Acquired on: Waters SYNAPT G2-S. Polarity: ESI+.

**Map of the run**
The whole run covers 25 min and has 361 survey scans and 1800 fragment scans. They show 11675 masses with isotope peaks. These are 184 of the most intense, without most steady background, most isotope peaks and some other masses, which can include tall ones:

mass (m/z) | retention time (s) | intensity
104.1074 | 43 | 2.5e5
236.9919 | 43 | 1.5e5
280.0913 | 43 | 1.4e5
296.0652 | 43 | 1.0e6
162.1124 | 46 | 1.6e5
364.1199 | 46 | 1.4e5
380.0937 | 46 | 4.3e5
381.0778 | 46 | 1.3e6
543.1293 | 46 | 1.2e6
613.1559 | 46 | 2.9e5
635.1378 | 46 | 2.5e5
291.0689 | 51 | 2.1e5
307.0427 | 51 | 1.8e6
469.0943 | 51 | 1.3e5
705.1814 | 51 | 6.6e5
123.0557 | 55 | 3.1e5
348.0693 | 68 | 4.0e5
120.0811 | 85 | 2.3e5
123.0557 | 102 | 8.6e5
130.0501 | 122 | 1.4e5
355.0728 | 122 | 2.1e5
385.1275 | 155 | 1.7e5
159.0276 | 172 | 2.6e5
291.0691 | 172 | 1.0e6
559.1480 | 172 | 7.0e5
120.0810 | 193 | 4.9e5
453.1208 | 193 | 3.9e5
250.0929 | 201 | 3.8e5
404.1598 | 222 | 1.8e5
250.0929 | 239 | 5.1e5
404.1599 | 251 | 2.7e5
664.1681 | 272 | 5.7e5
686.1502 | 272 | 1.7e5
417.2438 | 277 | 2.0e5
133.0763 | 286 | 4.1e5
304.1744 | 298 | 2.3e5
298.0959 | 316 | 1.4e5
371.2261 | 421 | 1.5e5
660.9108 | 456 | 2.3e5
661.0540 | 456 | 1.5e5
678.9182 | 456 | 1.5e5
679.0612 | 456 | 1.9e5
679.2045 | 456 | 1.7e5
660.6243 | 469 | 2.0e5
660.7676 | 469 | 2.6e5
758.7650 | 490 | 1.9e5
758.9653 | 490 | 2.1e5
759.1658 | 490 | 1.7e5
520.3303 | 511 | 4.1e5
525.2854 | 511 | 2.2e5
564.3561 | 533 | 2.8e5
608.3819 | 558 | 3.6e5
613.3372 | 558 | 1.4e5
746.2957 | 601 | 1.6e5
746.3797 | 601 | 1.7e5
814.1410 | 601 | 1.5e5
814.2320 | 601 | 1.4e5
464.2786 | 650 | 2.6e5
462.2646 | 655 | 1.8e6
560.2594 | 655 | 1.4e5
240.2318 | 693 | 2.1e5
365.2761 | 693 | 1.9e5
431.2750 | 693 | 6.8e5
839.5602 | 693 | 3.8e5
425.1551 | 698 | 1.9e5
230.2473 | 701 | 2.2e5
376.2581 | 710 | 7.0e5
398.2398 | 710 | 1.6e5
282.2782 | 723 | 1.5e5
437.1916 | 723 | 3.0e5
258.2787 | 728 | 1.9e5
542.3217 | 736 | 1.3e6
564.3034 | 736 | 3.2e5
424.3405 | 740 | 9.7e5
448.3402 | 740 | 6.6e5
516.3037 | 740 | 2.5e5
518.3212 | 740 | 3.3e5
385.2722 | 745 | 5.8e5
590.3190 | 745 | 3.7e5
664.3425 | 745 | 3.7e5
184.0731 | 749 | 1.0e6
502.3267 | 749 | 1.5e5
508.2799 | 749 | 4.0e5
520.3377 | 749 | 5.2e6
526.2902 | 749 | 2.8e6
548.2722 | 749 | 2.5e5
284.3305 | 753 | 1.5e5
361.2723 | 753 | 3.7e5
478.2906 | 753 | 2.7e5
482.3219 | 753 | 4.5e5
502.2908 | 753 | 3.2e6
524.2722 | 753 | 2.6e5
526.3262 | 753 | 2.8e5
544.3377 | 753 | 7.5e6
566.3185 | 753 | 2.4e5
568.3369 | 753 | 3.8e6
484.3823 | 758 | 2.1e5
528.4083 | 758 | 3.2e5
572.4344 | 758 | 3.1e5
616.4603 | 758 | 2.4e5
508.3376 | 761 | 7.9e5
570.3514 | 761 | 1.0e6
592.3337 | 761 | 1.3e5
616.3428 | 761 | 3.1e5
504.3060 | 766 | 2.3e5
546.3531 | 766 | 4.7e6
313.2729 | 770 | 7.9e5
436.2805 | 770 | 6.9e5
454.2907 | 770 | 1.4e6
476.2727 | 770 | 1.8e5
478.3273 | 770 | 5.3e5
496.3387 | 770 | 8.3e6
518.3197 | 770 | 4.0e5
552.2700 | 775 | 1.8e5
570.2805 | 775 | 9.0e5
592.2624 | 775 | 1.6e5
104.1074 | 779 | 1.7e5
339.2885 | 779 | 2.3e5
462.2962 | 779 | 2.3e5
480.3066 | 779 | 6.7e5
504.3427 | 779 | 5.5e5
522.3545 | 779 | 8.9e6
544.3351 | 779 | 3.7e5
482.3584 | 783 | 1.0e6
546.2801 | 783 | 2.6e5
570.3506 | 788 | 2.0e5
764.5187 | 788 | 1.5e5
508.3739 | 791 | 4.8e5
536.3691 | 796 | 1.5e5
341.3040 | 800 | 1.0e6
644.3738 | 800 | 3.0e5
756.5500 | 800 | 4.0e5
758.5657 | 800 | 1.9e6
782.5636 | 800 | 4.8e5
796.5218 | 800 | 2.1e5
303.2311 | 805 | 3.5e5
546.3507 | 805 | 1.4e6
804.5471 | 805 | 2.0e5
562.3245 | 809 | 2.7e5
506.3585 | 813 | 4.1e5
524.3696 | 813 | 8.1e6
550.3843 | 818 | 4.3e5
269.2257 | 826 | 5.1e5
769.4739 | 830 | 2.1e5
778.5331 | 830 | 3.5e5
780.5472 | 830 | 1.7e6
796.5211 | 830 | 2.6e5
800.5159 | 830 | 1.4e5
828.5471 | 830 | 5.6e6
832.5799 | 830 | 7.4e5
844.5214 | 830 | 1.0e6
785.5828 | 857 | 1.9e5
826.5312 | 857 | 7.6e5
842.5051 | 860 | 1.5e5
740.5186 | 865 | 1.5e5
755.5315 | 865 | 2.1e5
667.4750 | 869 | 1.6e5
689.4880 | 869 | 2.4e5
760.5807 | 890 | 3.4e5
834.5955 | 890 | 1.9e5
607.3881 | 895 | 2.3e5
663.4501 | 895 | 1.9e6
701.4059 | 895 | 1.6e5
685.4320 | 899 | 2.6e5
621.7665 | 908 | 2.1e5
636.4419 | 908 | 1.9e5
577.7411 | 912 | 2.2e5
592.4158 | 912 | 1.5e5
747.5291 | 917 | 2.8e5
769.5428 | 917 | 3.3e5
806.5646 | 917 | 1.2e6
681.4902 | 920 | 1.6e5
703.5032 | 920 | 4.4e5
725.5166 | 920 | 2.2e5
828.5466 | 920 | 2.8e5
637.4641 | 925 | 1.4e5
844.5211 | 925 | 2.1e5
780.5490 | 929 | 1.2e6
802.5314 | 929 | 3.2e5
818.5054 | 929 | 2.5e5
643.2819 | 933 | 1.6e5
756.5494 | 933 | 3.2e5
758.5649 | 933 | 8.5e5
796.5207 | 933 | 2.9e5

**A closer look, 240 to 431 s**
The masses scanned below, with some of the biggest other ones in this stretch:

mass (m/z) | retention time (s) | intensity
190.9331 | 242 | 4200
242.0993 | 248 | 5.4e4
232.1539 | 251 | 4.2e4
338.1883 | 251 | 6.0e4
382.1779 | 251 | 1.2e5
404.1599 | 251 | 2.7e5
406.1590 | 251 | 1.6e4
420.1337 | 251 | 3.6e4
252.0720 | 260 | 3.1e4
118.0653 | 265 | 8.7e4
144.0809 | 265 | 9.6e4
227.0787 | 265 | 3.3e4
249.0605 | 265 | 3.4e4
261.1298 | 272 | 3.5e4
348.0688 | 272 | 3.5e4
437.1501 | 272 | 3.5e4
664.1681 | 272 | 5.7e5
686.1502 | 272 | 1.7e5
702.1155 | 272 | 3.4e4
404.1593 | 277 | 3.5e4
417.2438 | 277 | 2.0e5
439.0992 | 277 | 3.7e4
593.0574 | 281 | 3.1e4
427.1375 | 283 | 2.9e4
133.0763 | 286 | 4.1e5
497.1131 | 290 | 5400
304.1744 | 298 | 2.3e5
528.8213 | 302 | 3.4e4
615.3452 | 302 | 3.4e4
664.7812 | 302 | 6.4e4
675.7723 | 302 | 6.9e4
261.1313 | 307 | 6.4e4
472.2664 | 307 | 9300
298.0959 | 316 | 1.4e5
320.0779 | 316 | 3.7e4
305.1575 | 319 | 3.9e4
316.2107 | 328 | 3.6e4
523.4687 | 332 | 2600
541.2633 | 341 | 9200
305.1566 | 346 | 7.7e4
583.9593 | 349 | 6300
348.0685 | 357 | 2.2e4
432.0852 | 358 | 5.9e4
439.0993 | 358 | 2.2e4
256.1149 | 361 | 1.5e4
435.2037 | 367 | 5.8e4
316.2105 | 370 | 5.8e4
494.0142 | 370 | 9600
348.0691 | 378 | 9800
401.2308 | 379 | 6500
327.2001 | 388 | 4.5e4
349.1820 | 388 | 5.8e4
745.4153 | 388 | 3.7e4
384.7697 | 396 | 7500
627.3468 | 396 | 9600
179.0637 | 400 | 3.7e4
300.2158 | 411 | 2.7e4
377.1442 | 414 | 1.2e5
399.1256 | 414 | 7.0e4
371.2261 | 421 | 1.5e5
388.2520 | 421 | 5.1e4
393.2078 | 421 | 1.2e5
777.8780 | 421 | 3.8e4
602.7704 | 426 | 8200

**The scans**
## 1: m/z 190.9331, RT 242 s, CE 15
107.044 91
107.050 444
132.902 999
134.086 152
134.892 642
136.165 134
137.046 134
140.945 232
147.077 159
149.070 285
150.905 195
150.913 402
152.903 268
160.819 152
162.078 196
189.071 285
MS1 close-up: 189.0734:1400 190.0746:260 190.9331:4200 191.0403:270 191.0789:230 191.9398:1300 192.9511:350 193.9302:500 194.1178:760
Unknown.

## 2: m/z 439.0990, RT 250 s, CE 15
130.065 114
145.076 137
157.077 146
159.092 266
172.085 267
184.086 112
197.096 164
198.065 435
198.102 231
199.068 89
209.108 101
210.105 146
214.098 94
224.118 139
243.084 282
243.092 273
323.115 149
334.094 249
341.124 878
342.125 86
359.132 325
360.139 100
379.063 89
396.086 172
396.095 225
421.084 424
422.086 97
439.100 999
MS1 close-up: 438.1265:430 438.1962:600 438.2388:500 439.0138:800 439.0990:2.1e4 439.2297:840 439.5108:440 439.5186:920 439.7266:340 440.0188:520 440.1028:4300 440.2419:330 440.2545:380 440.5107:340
C17H20N4O8P+; most likely C17H19N4O8P as [M+H]+. No structure assigned. Confidence 0.92.
Assigned peaks:
- 439.100 C17H20N4O8P+ (precursor)
- 396.095 C16H19N3O7P+ (HNCO lost)
- 341.124 C17H17N4O4+ (H3PO4 lost)
- 243.084 C9H13N3O5+•
- 224.118 C14H14N3+
- 214.098 C12H12N3O+
- 209.108 C14H13N2+
- 198.065 C4H13N3O4P+
- 159.092 C10H11N2+
- 145.076 C9H9N2+
- 130.065 C9H8N+

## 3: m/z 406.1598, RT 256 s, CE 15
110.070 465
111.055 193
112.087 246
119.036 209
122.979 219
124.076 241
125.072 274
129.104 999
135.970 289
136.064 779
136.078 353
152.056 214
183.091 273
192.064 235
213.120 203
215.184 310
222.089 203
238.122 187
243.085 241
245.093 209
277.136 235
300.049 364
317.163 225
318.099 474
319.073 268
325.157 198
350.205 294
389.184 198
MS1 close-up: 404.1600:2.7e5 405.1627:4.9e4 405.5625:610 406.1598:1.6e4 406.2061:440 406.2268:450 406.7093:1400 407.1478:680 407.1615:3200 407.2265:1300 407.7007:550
Fragments with one fitting formula: 124.076 C7H10NO+, 119.036 C5H3N4+, 112.087 C5H10N3+, 111.055 C5H7N2O+.

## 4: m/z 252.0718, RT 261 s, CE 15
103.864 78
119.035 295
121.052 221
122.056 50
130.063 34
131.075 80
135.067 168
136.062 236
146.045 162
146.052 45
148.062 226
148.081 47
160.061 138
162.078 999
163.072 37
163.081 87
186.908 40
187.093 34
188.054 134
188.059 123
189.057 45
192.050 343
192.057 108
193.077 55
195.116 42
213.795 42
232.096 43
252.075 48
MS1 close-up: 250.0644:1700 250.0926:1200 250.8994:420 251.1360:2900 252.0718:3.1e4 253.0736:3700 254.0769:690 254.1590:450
Ion formula C9H10N5O4+; adduct and structure open. Confidence 1.00. Class: Carboxylic acids and derivatives. Possibly formed in the source.
Assigned peaks:
- 252.075 C9H10N5O4+ (precursor)
- 188.054 C5H8N4O4+•
- 162.078 C7H8N5+ (C2H2O4 lost)
- 146.045 C5H8NO4+
- 136.062 C5H6N5+
- 135.067 C6H7N4+
- 121.052 C5H5N4+
- 119.035 C5H3N4+

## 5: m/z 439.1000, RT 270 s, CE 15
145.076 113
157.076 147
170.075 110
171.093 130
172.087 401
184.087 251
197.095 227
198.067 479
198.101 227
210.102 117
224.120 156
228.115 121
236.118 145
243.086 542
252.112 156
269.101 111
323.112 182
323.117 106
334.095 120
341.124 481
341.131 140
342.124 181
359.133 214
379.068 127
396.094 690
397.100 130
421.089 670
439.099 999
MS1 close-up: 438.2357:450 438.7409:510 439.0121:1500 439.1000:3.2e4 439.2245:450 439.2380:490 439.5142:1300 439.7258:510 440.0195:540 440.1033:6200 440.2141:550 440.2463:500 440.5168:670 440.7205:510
Mass differences fit H3PO4 to 341.124. Fragments with one fitting formula: 172.087 C10H10N3+, 157.076 C10H9N2+, 145.076 C9H9N2+.

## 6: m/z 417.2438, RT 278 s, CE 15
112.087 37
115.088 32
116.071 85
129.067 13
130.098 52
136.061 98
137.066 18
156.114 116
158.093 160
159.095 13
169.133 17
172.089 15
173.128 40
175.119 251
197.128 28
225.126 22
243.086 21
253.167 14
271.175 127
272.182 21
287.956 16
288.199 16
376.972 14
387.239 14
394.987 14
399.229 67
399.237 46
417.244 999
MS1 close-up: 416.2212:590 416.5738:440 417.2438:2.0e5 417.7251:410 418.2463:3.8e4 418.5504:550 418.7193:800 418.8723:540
C17H33N6O6+; most likely C17H32N6O6 as [M+H]+. No structure assigned. Confidence 0.96. Class: Polypeptides.
Assigned peaks:
- 417.244 C17H33N6O6+ (precursor)
- 399.237 C17H31N6O5+ (H2O lost)
- 253.167 C12H21N4O2+
- 243.086 C11H15O6+
- 197.128 C8H15N5O+•
- 175.119 C6H15N4O2+
- 173.128 C8H17N2O2+
- 169.133 C9H17N2O+
- 158.093 C6H12N3O2+
- 156.114 C7H14N3O+
- 130.098 C5H12N3O+
- 116.071 C5H10NO2+
- 115.088 C5H11N2O+
- 112.087 C5H10N3+

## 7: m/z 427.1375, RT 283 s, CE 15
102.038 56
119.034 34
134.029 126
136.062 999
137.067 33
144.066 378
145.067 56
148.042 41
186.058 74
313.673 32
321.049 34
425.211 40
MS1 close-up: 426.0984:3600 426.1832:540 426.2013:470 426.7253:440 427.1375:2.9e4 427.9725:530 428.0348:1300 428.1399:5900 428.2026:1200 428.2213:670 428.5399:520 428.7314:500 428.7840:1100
C16H23N6O6S+; most likely C16H22N6O6S as [M+H]+. No structure assigned. Confidence 0.94. Class: 5'-deoxyribonucleosides.
Possible structures for C16H22N6O6S [M+H]+ (probability):
- CC(=O)NC(CCSCC1OC(n2cnc3c(N)ncnc32)C(O)C1O)C(=O)O (in silico), p=0.21
- not listed, p=0.79
Assigned peaks:
- 186.058 C8H12NO2S+
- 148.042 C5H10NO2S+
- 144.066 C6H10NO3+
- 136.062 C5H6N5+
- 102.038 C4H8NS+

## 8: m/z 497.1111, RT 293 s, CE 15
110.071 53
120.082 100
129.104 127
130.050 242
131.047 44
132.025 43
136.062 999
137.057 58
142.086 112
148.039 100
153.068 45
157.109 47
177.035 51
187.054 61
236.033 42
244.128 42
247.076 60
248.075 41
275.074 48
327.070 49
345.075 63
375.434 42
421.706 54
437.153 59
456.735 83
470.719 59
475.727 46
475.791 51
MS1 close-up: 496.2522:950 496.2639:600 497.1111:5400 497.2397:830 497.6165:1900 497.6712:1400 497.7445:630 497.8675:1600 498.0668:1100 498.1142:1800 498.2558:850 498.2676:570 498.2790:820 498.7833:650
Fragments with one fitting formula: 136.062 C5H6N5+, 130.050 C5H8NO3+. Commonly read as 136.062 (protonated adenine), though other structures fit. The spectrum may be mixed.

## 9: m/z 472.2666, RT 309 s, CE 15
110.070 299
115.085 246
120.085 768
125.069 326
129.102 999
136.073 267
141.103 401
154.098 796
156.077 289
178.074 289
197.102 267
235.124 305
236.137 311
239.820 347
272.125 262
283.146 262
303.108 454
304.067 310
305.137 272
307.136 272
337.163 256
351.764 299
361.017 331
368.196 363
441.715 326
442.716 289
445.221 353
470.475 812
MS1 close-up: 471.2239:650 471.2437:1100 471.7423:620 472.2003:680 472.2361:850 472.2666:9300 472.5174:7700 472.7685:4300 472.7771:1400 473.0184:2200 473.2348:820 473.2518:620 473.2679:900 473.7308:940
Fragments with one fitting formula: 156.077 C6H10N3O2+, 154.098 C7H12N3O+, 141.103 C7H13N2O+. The spectrum may be mixed.

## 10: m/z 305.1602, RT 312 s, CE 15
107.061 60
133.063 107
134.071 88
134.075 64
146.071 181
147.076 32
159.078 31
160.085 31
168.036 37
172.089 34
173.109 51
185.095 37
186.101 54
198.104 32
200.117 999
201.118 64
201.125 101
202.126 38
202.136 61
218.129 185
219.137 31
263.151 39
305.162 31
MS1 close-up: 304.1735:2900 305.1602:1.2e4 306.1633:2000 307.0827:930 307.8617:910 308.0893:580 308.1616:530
Fragments with one fitting formula: 146.071 C8H8N3+, 107.061 C6H7N2+.

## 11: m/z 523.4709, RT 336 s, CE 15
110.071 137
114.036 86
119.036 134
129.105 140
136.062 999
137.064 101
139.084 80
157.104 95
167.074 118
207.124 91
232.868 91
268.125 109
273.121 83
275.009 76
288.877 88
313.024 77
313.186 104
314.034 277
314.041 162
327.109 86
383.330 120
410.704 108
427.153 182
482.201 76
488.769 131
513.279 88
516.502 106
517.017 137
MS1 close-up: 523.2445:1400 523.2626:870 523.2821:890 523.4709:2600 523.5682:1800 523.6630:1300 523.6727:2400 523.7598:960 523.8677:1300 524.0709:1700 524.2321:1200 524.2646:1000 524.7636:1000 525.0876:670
Fragments with one fitting formula: 110.071 C5H8N3+. The spectrum may be mixed.

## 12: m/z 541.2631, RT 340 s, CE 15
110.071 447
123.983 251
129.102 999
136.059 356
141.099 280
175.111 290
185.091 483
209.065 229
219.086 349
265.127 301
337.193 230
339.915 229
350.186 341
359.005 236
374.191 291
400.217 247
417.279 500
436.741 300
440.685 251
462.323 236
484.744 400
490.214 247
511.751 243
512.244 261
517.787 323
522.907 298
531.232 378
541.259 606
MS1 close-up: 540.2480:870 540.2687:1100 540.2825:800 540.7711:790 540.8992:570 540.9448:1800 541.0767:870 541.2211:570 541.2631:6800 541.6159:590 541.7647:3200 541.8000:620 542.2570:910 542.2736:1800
Fragments with one fitting formula: 129.102 C6H13N2O+, 110.071 C5H8N3+. Commonly read as 110.071 (histidine immonium), though other structures fit. The spectrum may be mixed.

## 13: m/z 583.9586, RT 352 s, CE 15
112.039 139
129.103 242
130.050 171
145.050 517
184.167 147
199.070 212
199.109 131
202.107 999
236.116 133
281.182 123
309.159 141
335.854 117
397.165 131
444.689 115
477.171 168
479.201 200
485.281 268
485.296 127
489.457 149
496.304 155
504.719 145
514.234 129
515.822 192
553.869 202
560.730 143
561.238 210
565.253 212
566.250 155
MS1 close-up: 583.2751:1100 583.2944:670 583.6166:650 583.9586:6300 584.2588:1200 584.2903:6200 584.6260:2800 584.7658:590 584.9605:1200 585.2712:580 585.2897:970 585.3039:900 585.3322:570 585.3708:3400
Fragments with one fitting formula: 130.050 C5H8NO3+, 129.103 C6H13N2O+, 112.039 C5H6NO2+. Candidate ion formulas, none certain: C12H16N3O18P2S+ 0.13. The spectrum may be mixed.

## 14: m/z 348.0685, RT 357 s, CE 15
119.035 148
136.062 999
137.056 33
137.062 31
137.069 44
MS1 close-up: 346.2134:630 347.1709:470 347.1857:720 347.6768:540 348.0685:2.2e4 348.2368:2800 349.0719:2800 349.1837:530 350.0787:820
Ion formula C10H15N5O7P+; adduct and structure open. Confidence 1.00.
Assigned peaks:
- 136.062 C5H6N5+

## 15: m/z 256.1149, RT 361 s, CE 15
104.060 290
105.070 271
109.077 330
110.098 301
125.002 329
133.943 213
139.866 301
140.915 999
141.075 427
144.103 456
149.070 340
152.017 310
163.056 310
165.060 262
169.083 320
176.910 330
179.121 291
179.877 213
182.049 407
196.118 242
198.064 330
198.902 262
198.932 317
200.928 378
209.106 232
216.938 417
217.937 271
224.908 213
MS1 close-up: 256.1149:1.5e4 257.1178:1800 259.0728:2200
Fragments with one fitting formula: 105.070 C8H9+.

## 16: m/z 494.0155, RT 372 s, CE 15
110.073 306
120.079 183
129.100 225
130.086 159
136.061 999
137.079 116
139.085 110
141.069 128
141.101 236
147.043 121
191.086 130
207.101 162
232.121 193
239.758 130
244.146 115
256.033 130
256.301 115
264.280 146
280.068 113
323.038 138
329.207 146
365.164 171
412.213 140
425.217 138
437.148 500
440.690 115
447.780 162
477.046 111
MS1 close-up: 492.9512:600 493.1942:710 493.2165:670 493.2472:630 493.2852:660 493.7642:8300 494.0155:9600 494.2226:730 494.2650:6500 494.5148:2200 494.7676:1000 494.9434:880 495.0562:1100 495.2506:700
No confident match or formula. The spectrum may be mixed.

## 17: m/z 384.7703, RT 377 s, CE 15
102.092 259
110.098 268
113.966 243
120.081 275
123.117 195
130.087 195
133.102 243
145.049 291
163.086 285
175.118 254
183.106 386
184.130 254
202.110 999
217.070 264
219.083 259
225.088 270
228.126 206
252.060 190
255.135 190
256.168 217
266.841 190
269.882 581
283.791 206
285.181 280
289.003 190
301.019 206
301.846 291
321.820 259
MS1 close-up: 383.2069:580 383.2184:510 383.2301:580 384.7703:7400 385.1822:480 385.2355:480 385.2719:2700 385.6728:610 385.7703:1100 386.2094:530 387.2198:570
Fragments with one fitting formula: 133.102 C10H13+, 130.087 C6H12NO2+, 123.117 C9H15+, 120.081 C8H10N+, 102.092 C5H12NO+. Commonly read as 120.081 (phenylalanine immonium), though other structures fit. The spectrum may be mixed.

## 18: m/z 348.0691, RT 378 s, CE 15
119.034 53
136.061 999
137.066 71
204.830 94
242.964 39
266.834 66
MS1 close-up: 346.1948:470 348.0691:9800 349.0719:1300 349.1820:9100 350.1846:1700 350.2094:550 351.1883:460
Ion formula C10H15N5O7P+; adduct and structure open. Confidence 0.99.
Possible structures for C10H14N5O7P [M+H]+ (probability):
- 2'-Adenylic acid, Nc1ncnc2c1ncn2C1OC(CO)C(O)C1OP(=O)(O)O, p=0.07
- 3'-AMP, Nc1ncnc2c1ncn2C1OC(CO)C(OP(=O)(O)O)C1O, p=0.03
- adenosine 5'-monophosphate, Nc1ncnc2c1ncn2C1OC(COP(=O)(O)O)C(O)C1O, p=0.03
- not listed, p=0.87

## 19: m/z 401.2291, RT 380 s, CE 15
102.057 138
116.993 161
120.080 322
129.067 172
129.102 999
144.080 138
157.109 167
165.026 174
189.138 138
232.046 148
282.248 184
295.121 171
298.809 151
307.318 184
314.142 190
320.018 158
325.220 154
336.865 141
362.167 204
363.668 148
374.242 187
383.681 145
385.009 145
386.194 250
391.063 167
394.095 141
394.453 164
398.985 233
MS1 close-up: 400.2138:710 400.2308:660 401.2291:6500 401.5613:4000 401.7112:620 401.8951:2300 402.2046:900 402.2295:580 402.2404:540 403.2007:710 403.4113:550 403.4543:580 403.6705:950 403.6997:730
Fragments with one fitting formula: 129.102 C6H13N2O+, 120.080 C8H10N+. Commonly read as 120.080 (phenylalanine immonium), though other structures fit. The spectrum may be mixed.

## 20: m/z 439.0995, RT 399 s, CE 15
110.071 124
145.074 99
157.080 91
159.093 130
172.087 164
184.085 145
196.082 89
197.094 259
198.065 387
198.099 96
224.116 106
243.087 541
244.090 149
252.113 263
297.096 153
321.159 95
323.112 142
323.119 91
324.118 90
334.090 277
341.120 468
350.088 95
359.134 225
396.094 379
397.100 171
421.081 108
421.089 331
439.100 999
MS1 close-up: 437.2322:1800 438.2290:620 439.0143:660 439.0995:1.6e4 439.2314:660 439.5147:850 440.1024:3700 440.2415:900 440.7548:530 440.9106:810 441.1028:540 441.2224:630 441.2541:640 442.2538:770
C17H20N4O8P+; most likely C17H19N4O8P as [M+H]+. No structure assigned.

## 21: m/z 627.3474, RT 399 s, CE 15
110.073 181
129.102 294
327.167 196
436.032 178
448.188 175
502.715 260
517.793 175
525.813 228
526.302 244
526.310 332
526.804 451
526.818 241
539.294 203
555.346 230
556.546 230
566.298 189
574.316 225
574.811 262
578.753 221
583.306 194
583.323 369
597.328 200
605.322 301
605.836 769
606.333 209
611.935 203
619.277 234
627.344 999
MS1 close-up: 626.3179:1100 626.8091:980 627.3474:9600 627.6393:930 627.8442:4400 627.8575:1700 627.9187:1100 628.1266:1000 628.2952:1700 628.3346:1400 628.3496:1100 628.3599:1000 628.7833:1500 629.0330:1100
No annotation. The spectrum may be mixed.

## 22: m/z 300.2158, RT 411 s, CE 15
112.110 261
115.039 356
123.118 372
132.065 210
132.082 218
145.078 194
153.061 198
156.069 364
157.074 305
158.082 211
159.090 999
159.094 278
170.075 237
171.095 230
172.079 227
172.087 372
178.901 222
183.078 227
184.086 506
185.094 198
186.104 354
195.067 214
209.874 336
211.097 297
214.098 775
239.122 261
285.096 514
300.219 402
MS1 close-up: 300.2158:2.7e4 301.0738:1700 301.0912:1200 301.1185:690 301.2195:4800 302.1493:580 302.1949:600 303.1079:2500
Fragments with one fitting formula: 158.082 C7H12NO3+, 132.065 C5H10NO3+, 115.039 C5H7O3+.

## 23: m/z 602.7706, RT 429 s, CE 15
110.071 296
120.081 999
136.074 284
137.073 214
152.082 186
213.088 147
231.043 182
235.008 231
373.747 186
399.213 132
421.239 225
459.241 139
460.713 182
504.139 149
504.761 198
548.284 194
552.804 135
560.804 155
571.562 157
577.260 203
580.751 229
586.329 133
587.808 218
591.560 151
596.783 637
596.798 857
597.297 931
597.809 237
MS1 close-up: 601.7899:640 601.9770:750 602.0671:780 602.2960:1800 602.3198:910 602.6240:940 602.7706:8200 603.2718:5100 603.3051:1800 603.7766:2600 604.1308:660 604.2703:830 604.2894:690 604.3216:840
Fragments with one fitting formula: 152.082 C7H10N3O+, 120.081 C8H10N+, 110.071 C5H8N3+. Commonly read as 120.081 (phenylalanine immonium), 110.071 (histidine immonium), though other structures fit. The spectrum may be mixed.

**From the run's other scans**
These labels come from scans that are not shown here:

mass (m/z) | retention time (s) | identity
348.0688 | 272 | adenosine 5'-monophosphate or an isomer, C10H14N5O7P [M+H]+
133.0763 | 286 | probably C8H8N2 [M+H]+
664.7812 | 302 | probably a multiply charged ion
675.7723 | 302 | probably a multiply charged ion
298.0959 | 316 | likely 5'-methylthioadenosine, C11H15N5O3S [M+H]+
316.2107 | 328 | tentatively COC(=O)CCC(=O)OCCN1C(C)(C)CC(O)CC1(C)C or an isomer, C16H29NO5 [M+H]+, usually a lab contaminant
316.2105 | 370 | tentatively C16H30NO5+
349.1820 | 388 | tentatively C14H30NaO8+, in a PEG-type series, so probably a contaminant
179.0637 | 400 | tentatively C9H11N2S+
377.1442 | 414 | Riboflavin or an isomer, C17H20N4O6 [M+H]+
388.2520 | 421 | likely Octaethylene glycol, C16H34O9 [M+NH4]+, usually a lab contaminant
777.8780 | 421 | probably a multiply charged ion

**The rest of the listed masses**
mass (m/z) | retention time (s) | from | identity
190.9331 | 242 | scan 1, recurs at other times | not assigned (perhaps background, or a peak's tail)
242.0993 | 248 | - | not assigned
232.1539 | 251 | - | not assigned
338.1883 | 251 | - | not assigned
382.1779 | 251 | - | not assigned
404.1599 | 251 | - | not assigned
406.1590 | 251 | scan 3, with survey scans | probably an isotope peak of 404.1599
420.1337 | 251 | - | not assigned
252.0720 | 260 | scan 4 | C9H10N5O4+
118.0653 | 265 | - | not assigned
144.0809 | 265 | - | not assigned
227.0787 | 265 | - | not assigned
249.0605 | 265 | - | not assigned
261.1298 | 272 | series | probably an ethoxylated polymer, one of a series 44.026 Da apart in neutral mass
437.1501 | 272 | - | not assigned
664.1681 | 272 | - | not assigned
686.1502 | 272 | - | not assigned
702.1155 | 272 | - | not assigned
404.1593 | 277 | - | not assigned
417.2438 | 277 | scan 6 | probably C17H32N6O6 [M+H]+
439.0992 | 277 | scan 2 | probably C17H19N4O8P [M+H]+
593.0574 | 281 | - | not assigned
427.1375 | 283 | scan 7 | probably C16H22N6O6S [M+H]+
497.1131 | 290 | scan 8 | not assigned
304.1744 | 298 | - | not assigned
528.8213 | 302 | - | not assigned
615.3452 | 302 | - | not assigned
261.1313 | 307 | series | probably an ethoxylated polymer, one of a series 44.026 Da apart in neutral mass
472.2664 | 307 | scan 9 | not assigned
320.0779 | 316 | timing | probably [M+Na]+ of the molecule that gives 298.0959 (likely 5'-methylthioadenosine)
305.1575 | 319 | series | probably an ethoxylated polymer, one of a series 44.026 Da apart in neutral mass
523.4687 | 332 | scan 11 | not assigned
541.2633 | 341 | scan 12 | not assigned
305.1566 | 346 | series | probably an ethoxylated polymer, one of a series 44.026 Da apart in neutral mass
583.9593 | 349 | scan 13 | not assigned
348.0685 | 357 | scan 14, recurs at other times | C10H15N5O7P+ (perhaps background, or a peak's tail)
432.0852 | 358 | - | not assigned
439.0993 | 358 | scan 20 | probably C17H19N4O8P [M+H]+
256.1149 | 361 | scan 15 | not assigned
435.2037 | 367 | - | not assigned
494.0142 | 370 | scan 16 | not assigned
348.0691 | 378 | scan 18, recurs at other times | C10H15N5O7P+ (perhaps background, or a peak's tail)
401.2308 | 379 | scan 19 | not assigned
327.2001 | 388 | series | probably an ethoxylated polymer, one of a series 44.026 Da apart in neutral mass
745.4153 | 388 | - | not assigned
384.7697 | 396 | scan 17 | not assigned
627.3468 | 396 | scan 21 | not assigned
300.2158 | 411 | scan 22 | not assigned
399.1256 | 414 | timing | probably [M+Na]+ of the molecule that gives 377.1442 (Riboflavin or an isomer)
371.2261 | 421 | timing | probably [M+H]+ of the molecule that gives 388.2520 (likely Octaethylene glycol), usually a lab contaminant
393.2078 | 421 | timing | probably [M+Na]+ of the molecule that gives 388.2520 (likely Octaethylene glycol), usually a lab contaminant
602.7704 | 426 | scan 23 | not assigned

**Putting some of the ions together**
- At 316 s, 2 masses probably come from one molecule, likely 5'-methylthioadenosine (C11H15N5O3S): 298.0959 [M+H]+ and 320.0779 [M+Na]+.
- At 414 s, 2 masses probably come from one molecule, Riboflavin or an isomer (C17H20N4O6): 377.1442 [M+H]+ and 399.1256 [M+Na]+.
- At 421 s, 3 masses probably come from one molecule, likely Octaethylene glycol (C16H34O9), usually a lab contaminant: 388.2520 [M+NH4]+, 371.2261 [M+H]+ and 393.2078 [M+Na]+.